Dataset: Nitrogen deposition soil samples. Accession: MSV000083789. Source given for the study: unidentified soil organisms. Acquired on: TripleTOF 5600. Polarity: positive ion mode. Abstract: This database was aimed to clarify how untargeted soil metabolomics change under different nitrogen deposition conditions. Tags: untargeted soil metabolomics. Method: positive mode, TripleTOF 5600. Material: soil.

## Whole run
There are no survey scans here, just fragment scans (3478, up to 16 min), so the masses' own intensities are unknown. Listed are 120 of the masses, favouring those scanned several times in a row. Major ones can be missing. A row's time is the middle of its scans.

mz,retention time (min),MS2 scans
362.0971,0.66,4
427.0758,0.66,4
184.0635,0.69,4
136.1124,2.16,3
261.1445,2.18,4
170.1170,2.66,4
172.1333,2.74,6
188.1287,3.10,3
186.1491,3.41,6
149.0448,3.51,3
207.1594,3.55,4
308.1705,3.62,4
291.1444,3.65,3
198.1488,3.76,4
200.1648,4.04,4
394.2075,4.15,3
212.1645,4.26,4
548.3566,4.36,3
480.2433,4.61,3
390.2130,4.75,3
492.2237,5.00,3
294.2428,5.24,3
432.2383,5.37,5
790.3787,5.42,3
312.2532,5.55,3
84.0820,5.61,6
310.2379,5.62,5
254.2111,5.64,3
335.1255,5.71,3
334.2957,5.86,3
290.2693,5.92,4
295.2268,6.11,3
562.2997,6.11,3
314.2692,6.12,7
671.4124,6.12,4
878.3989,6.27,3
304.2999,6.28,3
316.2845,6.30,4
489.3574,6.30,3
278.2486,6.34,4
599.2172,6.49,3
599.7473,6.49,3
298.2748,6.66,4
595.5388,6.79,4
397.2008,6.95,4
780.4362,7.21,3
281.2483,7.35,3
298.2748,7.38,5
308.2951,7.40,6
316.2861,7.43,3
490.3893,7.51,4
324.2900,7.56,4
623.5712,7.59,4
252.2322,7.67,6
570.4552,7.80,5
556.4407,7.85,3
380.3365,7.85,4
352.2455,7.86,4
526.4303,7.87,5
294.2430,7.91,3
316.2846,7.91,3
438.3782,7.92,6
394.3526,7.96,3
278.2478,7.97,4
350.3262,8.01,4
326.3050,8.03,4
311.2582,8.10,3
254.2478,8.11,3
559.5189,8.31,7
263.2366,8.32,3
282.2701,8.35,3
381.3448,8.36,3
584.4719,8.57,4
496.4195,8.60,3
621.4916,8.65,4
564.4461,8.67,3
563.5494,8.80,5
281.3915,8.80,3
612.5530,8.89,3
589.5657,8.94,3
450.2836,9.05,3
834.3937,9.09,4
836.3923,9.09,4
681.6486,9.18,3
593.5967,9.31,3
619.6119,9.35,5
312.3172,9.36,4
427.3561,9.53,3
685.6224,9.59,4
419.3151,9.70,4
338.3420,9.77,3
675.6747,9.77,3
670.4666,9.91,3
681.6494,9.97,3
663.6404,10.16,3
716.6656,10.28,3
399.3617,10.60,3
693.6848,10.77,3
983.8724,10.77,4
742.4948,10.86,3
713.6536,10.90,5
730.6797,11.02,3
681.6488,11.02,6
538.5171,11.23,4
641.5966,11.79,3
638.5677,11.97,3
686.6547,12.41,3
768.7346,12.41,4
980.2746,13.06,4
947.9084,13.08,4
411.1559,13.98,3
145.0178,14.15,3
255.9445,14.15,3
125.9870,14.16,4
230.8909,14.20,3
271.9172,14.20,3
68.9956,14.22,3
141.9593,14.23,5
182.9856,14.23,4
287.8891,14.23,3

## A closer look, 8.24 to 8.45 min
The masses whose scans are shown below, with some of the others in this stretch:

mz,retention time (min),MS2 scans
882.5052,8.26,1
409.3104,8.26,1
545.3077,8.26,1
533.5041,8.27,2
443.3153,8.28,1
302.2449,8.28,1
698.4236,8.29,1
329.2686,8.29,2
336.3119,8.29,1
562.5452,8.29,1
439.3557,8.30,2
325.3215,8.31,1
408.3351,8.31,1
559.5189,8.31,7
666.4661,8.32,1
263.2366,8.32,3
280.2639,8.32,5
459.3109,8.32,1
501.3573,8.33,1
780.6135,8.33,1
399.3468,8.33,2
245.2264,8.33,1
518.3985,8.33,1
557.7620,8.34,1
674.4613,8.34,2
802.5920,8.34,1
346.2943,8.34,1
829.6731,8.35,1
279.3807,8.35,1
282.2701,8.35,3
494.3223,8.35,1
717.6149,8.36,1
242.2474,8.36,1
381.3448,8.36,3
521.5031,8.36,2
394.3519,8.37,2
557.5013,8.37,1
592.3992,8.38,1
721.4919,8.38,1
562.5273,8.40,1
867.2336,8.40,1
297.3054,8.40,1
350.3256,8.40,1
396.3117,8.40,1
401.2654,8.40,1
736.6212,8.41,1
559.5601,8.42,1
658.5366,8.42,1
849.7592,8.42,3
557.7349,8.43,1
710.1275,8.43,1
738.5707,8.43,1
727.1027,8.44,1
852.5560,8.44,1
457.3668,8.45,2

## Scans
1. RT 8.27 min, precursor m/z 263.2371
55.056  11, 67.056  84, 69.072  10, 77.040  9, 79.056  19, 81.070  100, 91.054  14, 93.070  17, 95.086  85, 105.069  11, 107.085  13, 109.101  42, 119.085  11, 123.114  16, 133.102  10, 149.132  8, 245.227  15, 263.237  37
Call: The ion is C18H31O+. Confidence 1.00.
Assigned peaks:
- m/z 55.056 C4H7+
- m/z 67.056 C5H7+
- m/z 69.072 C5H9+
- m/z 77.040 C6H5+
- m/z 79.056 C6H7+
- m/z 81.070 C6H9+
- m/z 91.054 C7H7+
- m/z 93.070 C7H9+
- m/z 95.086 C7H11+
- m/z 105.069 C8H9+
- m/z 107.085 C8H11+
- m/z 109.101 C8H13+
- m/z 119.085 C9H11+
- m/z 133.102 C10H13+
- m/z 149.132 C11H17+
- m/z 245.227 C18H29+
- m/z 263.237 C18H31O+ (precursor)

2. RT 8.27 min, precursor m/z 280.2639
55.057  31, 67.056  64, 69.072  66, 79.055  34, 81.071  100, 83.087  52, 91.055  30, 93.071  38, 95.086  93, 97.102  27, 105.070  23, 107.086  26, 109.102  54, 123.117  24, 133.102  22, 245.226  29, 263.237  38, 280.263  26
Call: The ion is C18H34NO+. Confidence 1.00.
Assigned peaks:
- m/z 69.072 C5H9+
- m/z 79.055 C6H7+
- m/z 81.071 C6H9+
- m/z 83.087 C6H11+
- m/z 91.055 C7H7+
- m/z 93.071 C7H9+
- m/z 95.086 C7H11+
- m/z 97.102 C7H13+
- m/z 105.070 C8H9+
- m/z 107.086 C8H11+
- m/z 109.102 C8H13+
- m/z 123.117 C9H15+
- m/z 133.102 C10H13+
- m/z 245.226 C18H29+
- m/z 263.237 C18H31O+
- m/z 280.263 C18H34NO+ (precursor)

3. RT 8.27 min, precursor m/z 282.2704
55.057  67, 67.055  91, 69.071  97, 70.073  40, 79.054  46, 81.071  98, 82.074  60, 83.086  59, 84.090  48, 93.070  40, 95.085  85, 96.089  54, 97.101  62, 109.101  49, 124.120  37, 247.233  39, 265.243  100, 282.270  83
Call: A weak lead: FA 18:2 amide, C18H33NO, [M+H]+. What was isolated is the M+2 isotope of that ion. Confidence 0.52.

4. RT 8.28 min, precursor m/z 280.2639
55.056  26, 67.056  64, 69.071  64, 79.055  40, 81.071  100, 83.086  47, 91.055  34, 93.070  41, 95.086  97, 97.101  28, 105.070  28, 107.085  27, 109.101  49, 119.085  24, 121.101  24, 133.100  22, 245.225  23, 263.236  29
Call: The ion is C18H34NO+. Confidence 1.00.
Assigned peaks:
- m/z 67.056 C5H7+
- m/z 69.071 C5H9+
- m/z 79.055 C6H7+
- m/z 81.071 C6H9+
- m/z 83.086 C6H11+
- m/z 91.055 C7H7+
- m/z 93.070 C7H9+
- m/z 95.086 C7H11+
- m/z 97.101 C7H13+
- m/z 105.070 C8H9+
- m/z 107.085 C8H11+
- m/z 109.101 C8H13+
- m/z 119.085 C9H11+
- m/z 121.101 C9H13+
- m/z 133.100 C10H13+
- m/z 245.225 C18H29+
- m/z 263.236 C18H31O+

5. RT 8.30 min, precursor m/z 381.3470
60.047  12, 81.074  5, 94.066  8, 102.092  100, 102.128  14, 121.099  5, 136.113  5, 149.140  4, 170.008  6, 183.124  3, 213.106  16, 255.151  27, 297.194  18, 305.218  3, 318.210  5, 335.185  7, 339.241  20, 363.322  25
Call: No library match. Tentative formulas, best first: C23H45N2O2+ 0.15. Fragments with one fitting formula: 136.113 C9H14N+, 102.128 C6H16N+, 94.066 C6H8N+.

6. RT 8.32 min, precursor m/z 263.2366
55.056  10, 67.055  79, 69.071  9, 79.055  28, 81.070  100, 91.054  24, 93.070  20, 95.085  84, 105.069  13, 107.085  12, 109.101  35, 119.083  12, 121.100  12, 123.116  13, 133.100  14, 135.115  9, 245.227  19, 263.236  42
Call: The ion is C18H31O+. Confidence 1.00.
Assigned peaks:
- m/z 55.056 C4H7+
- m/z 67.055 C5H7+
- m/z 69.071 C5H9+
- m/z 79.055 C6H7+
- m/z 81.070 C6H9+
- m/z 91.054 C7H7+
- m/z 93.070 C7H9+
- m/z 95.085 C7H11+
- m/z 105.069 C8H9+
- m/z 107.085 C8H11+
- m/z 109.101 C8H13+
- m/z 121.100 C9H13+
- m/z 123.116 C9H15+
- m/z 133.100 C10H13+
- m/z 135.115 C10H15+
- m/z 245.227 C18H29+
- m/z 263.236 C18H31O+ (precursor)

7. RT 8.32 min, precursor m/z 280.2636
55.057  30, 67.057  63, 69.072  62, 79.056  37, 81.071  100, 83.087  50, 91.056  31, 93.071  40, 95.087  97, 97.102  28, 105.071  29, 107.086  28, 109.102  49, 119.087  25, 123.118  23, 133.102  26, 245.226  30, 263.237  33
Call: The ion is C18H34NO+. Confidence 1.00.
Assigned peaks:
- m/z 81.071 C6H9+
- m/z 83.087 C6H11+
- m/z 91.056 C7H7+
- m/z 93.071 C7H9+
- m/z 95.087 C7H11+
- m/z 97.102 C7H13+
- m/z 105.071 C8H9+
- m/z 107.086 C8H11+
- m/z 109.102 C8H13+
- m/z 119.087 C9H11+
- m/z 123.118 C9H15+
- m/z 133.102 C10H13+
- m/z 245.226 C18H29+
- m/z 263.237 C18H31O+

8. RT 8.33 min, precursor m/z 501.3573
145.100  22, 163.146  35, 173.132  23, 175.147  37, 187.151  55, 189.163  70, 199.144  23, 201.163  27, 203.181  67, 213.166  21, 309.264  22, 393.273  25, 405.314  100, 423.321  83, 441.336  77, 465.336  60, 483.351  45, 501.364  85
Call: The ion is C31H49O5+. Confidence 0.99.
Assigned peaks:
- m/z 145.100 C11H13+
- m/z 173.132 C13H17+
- m/z 175.147 C13H19+
- m/z 189.163 C14H21+
- m/z 201.163 C15H21+
- m/z 203.181 C15H23+
- m/z 213.166 C16H21+
- m/z 405.314 C29H41O+
- m/z 441.336 C29H45O3+
- m/z 465.336 C31H45O3+
- m/z 483.351 C31H47O4+
- m/z 501.364 C31H49O5+ (precursor)

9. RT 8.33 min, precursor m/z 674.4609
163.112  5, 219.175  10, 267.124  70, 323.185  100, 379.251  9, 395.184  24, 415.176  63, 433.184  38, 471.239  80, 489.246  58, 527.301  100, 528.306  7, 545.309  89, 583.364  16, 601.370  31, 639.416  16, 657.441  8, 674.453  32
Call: The ion is C39H64NO8+. Confidence 0.94. Likely class: Benzene and substituted derivatives.
Assigned peaks:
- m/z 163.112 C11H15O+
- m/z 219.175 C15H23O+
- m/z 267.124 C14H19O5+
- m/z 323.185 C18H27O5+
- m/z 433.184 C23H29O8+
- m/z 489.246 C27H37O8+
- m/z 545.309 C31H45O8+
- m/z 601.370 C35H53O8+
- m/z 657.441 C39H61O8+

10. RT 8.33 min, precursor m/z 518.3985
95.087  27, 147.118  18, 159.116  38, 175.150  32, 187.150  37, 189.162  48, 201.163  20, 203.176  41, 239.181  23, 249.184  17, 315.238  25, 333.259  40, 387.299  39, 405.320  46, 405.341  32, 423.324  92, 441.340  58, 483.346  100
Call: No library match. Formula: undetermined. Fragments with one fitting formula: 95.087 C7H11+.

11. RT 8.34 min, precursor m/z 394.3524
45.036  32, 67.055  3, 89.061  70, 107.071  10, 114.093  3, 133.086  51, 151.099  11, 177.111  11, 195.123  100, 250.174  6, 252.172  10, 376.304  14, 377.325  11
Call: Ion C21H48NO5+, likely [M+NH4]+ of C21H44O5; structure open. Confidence 0.95.
Assigned peaks:
- m/z 107.071 C4H11O3+
- m/z 195.123 C8H19O5+
- m/z 377.325 C21H45O5+
Structure candidates for C21H44O5 [M+NH4]+, most likely first:
- 2-[2-[2-(2-tridecoxyethoxy)ethoxy]ethoxy]ethanol, CCCCCCCCCCCCCOCCOCCOCCOCCO, p=0.13
- 2-[2-[2-(2-tridecan-7-yloxyethoxy)ethoxy]ethoxy]ethanol, CCCCCCC(CCCCCC)OCCOCCOCCOCCO, p=0.06
- CCCCCCCCCCCC(C)OCCOCCOCCOCCO (in silico), p=0.04
- something else, p=0.77

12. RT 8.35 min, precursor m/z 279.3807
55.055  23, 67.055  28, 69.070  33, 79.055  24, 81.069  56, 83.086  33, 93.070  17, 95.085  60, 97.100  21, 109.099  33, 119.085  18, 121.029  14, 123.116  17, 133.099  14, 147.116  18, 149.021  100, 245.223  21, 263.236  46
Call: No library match. Formula: undetermined. Fragments with one fitting formula: 79.055 C6H7+, 69.070 C5H9+, 67.055 C5H7+, 55.055 C4H7+.

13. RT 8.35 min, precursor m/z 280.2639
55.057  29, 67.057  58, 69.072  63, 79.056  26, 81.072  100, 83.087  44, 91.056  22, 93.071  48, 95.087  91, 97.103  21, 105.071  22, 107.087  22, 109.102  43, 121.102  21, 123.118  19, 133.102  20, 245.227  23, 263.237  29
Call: The ion is C18H34NO+. Confidence 1.00. Likely class: Fatty Acyls.
Assigned peaks:
- m/z 81.072 C6H9+
- m/z 91.056 C7H7+
- m/z 93.071 C7H9+
- m/z 95.087 C7H11+
- m/z 97.103 C7H13+
- m/z 105.071 C8H9+
- m/z 107.087 C8H11+
- m/z 109.102 C8H13+
- m/z 121.102 C9H13+
- m/z 123.118 C9H15+
- m/z 133.102 C10H13+
- m/z 245.227 C18H29+
- m/z 263.237 C18H31O+

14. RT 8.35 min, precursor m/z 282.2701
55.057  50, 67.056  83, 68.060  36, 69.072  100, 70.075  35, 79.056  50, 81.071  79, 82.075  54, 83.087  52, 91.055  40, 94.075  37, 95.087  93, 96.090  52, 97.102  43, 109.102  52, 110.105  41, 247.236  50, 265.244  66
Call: The ion is C18H34NO+. What was isolated is the M+2 isotope of that ion.

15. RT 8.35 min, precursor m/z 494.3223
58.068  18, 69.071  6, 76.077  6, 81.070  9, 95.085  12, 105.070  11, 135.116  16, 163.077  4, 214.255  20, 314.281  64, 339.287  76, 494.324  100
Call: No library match. Tentative formulas, best first: C24H49NO7P+ 0.18. Fragments with one fitting formula: 76.077 C3H10NO+, 69.071 C5H9+.

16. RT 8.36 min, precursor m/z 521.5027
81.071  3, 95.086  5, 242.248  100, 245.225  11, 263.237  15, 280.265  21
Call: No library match. Tentative formulas, best first: C33H65N2O2+ 0.32.

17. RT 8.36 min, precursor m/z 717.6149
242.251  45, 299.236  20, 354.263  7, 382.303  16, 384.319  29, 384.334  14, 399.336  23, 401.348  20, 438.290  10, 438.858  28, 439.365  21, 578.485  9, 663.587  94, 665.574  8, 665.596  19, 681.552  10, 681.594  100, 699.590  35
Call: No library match. Formula: undetermined. Precursor loses 2 H2O to 681.594, 3 H2O to 663.587.

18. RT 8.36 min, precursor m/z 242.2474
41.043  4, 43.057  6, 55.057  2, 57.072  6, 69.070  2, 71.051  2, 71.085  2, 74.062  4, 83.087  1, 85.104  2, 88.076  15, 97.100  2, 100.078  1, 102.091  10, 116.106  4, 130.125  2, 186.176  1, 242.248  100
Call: Ion C15H32NO+, likely [M+H]+ of C15H31NO; structure open. This scan alone may not settle the call. Confidence 0.91.
Assigned peaks:
- m/z 69.070 C5H9+
- m/z 71.051 C4H7O+
- m/z 71.085 C5H11+
- m/z 83.087 C6H11+
- m/z 88.076 C4H10NO+
- m/z 97.100 C7H13+
- m/z 102.091 C5H12NO+
- m/z 116.106 C6H14NO+
- m/z 242.248 C15H32NO+ (precursor)
Structure candidates for C15H31NO [M+H]+, most likely first:
- Pentadecanamide, CCCCCCCCCCCCCCC(N)=O, p=0.47
- something else, p=0.53

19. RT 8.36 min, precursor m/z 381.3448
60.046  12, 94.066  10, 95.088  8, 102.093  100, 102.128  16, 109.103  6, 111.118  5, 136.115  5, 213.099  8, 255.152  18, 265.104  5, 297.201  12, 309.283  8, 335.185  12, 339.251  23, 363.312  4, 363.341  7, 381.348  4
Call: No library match. Tentative formulas, best first: C23H45N2O2+ 0.10. Fragments with one fitting formula: 111.118 C8H15+, 102.128 C6H16N+, 102.093 C5H12NO+, 94.066 C6H8N+.

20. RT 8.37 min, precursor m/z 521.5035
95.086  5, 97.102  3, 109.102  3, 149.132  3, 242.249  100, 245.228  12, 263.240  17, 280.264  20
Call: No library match. Tentative formulas, best first: C33H65N2O2+ 0.52. Under C33H65N2O2+: fragment formulas: 280.264 C18H34NO+, 263.240 C18H31O+, 245.228 C18H29+, 242.249 C15H32NO+, 95.086 C7H11+.

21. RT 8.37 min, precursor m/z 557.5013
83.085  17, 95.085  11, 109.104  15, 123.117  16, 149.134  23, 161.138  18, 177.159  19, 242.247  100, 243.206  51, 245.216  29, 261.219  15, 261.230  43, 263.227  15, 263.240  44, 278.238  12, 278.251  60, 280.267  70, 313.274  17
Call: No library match. Formula: undetermined. Fragments with one fitting formula: 149.134 C11H17+, 123.117 C9H15+, 83.085 C6H11+.

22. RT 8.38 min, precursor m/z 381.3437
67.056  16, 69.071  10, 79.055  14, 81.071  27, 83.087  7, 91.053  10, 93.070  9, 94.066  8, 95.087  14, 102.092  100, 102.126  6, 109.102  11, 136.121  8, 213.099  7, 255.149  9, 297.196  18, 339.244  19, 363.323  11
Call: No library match. Tentative formulas, best first: C23H45N2O2+ 0.16. Fragments with one fitting formula: 109.102 C8H13+, 95.087 C7H11+, 94.066 C6H8N+, 83.087 C6H11+, 81.071 C6H9+, 79.055 C6H7+, 69.071 C5H9+, 67.056 C5H7+.

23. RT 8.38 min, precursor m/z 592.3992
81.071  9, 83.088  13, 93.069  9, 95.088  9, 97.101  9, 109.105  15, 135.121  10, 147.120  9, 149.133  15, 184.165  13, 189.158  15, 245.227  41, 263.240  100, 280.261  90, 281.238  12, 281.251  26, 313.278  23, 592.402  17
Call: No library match. Formula: undetermined. Fragments with one fitting formula: 97.101 C7H13+, 81.071 C6H9+.

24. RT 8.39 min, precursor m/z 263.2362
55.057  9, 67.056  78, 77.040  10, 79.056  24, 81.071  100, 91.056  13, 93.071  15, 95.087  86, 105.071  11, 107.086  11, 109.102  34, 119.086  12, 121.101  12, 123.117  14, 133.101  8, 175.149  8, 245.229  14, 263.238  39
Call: The ion is C18H31O+. Confidence 1.00.
Assigned peaks:
- m/z 77.040 C6H5+
- m/z 79.056 C6H7+
- m/z 81.071 C6H9+
- m/z 93.071 C7H9+
- m/z 95.087 C7H11+
- m/z 105.071 C8H9+
- m/z 107.086 C8H11+
- m/z 109.102 C8H13+
- m/z 119.086 C9H11+
- m/z 121.101 C9H13+
- m/z 123.117 C9H15+
- m/z 133.101 C10H13+
- m/z 175.149 C13H19+
- m/z 245.229 C18H29+
- m/z 263.238 C18H31O+ (precursor)

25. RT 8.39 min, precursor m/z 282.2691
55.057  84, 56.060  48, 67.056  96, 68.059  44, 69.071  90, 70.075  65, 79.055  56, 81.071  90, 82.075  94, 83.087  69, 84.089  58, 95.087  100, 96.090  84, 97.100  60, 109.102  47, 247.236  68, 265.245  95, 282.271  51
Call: Ion formula probably C18H34NO+. What was isolated is the M+2 isotope of that ion.

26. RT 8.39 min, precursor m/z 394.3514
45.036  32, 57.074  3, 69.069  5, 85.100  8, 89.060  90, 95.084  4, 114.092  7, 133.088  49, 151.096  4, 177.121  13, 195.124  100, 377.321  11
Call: Ion C21H48NO5+, likely [M+NH4]+ of C21H44O5; structure open. Confidence 0.95.
Assigned peaks:
- m/z 69.069 C5H9+
- m/z 85.100 C6H13+
- m/z 95.084 C7H11+
- m/z 151.096 C6H15O4+
- m/z 195.124 C8H19O5+
Structure candidates for C21H44O5 [M+NH4]+, most likely first:
- 2-[2-[2-(2-tridecoxyethoxy)ethoxy]ethoxy]ethanol, CCCCCCCCCCCCCOCCOCCOCCOCCO, p=0.13
- 2-[2-[2-(2-tridecan-7-yloxyethoxy)ethoxy]ethoxy]ethanol, CCCCCCC(CCCCCC)OCCOCCOCCOCCO, p=0.06
- CCCCCCCCCCCC(C)OCCOCCOCCOCCO (in silico), p=0.04
- something else, p=0.77

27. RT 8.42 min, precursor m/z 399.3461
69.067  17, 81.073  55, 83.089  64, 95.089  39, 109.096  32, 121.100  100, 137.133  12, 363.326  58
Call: The ion is C24H47O4+.

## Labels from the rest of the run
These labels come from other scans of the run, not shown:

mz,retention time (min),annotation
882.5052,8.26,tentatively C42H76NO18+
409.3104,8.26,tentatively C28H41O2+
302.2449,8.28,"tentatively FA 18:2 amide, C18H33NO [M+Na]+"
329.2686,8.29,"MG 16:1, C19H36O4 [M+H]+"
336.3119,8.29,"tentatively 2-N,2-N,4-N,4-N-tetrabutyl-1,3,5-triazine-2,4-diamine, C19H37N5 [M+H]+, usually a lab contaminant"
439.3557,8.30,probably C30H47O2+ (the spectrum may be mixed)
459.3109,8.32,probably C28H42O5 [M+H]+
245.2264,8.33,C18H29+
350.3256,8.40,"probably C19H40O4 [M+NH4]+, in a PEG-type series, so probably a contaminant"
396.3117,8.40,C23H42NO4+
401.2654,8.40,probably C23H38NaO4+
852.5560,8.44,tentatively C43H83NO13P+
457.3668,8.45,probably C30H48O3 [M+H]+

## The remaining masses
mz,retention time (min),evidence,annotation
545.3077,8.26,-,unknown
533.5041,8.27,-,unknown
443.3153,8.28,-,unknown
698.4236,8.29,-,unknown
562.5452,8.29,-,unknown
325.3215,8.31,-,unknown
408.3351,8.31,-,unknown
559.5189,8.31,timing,probably [2M+H]+ of the molecule that gives 302.2449 (tentatively FA 18:2 amide)
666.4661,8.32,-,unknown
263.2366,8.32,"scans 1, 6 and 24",C18H31O+
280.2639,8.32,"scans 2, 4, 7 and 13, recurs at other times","C18H34NO+ (perhaps background, or a peak's tail)"
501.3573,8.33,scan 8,C31H49O5+
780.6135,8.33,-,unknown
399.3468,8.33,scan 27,probably C24H47O4+
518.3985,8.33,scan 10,unknown
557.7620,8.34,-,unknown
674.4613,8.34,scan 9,C39H64NO8+
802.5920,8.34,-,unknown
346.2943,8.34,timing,probably [M+NH4]+ of the molecule that gives 329.2686 (MG 16:1)
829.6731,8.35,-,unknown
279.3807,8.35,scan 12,unknown
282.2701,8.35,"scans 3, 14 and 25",perhaps an isotope peak of C18H34NO+
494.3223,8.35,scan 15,unknown
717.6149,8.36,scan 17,unknown
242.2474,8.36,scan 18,probably C15H31NO [M+H]+
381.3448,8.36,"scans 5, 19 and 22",unknown
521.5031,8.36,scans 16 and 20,unknown
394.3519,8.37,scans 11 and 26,"probably C21H44O5 [M+NH4]+, in a PEG-type series, so probably a contaminant"
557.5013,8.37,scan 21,unknown
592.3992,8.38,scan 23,unknown
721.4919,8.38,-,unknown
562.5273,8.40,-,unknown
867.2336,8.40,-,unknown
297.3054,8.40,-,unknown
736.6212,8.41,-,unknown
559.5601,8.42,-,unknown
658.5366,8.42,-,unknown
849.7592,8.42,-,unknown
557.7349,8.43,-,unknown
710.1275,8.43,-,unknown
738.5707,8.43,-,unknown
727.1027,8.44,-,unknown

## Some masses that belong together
- At 8.28 min, 2 masses probably come from one molecule, tentatively FA 18:2 amide (C18H33NO): 302.2449 [M+Na]+ and 559.5189 [2M+H]+.
- At 8.29 min, 2 masses probably come from one molecule, MG 16:1 (C19H36O4): 329.2686 [M+H]+ and 346.2943 [M+NH4]+.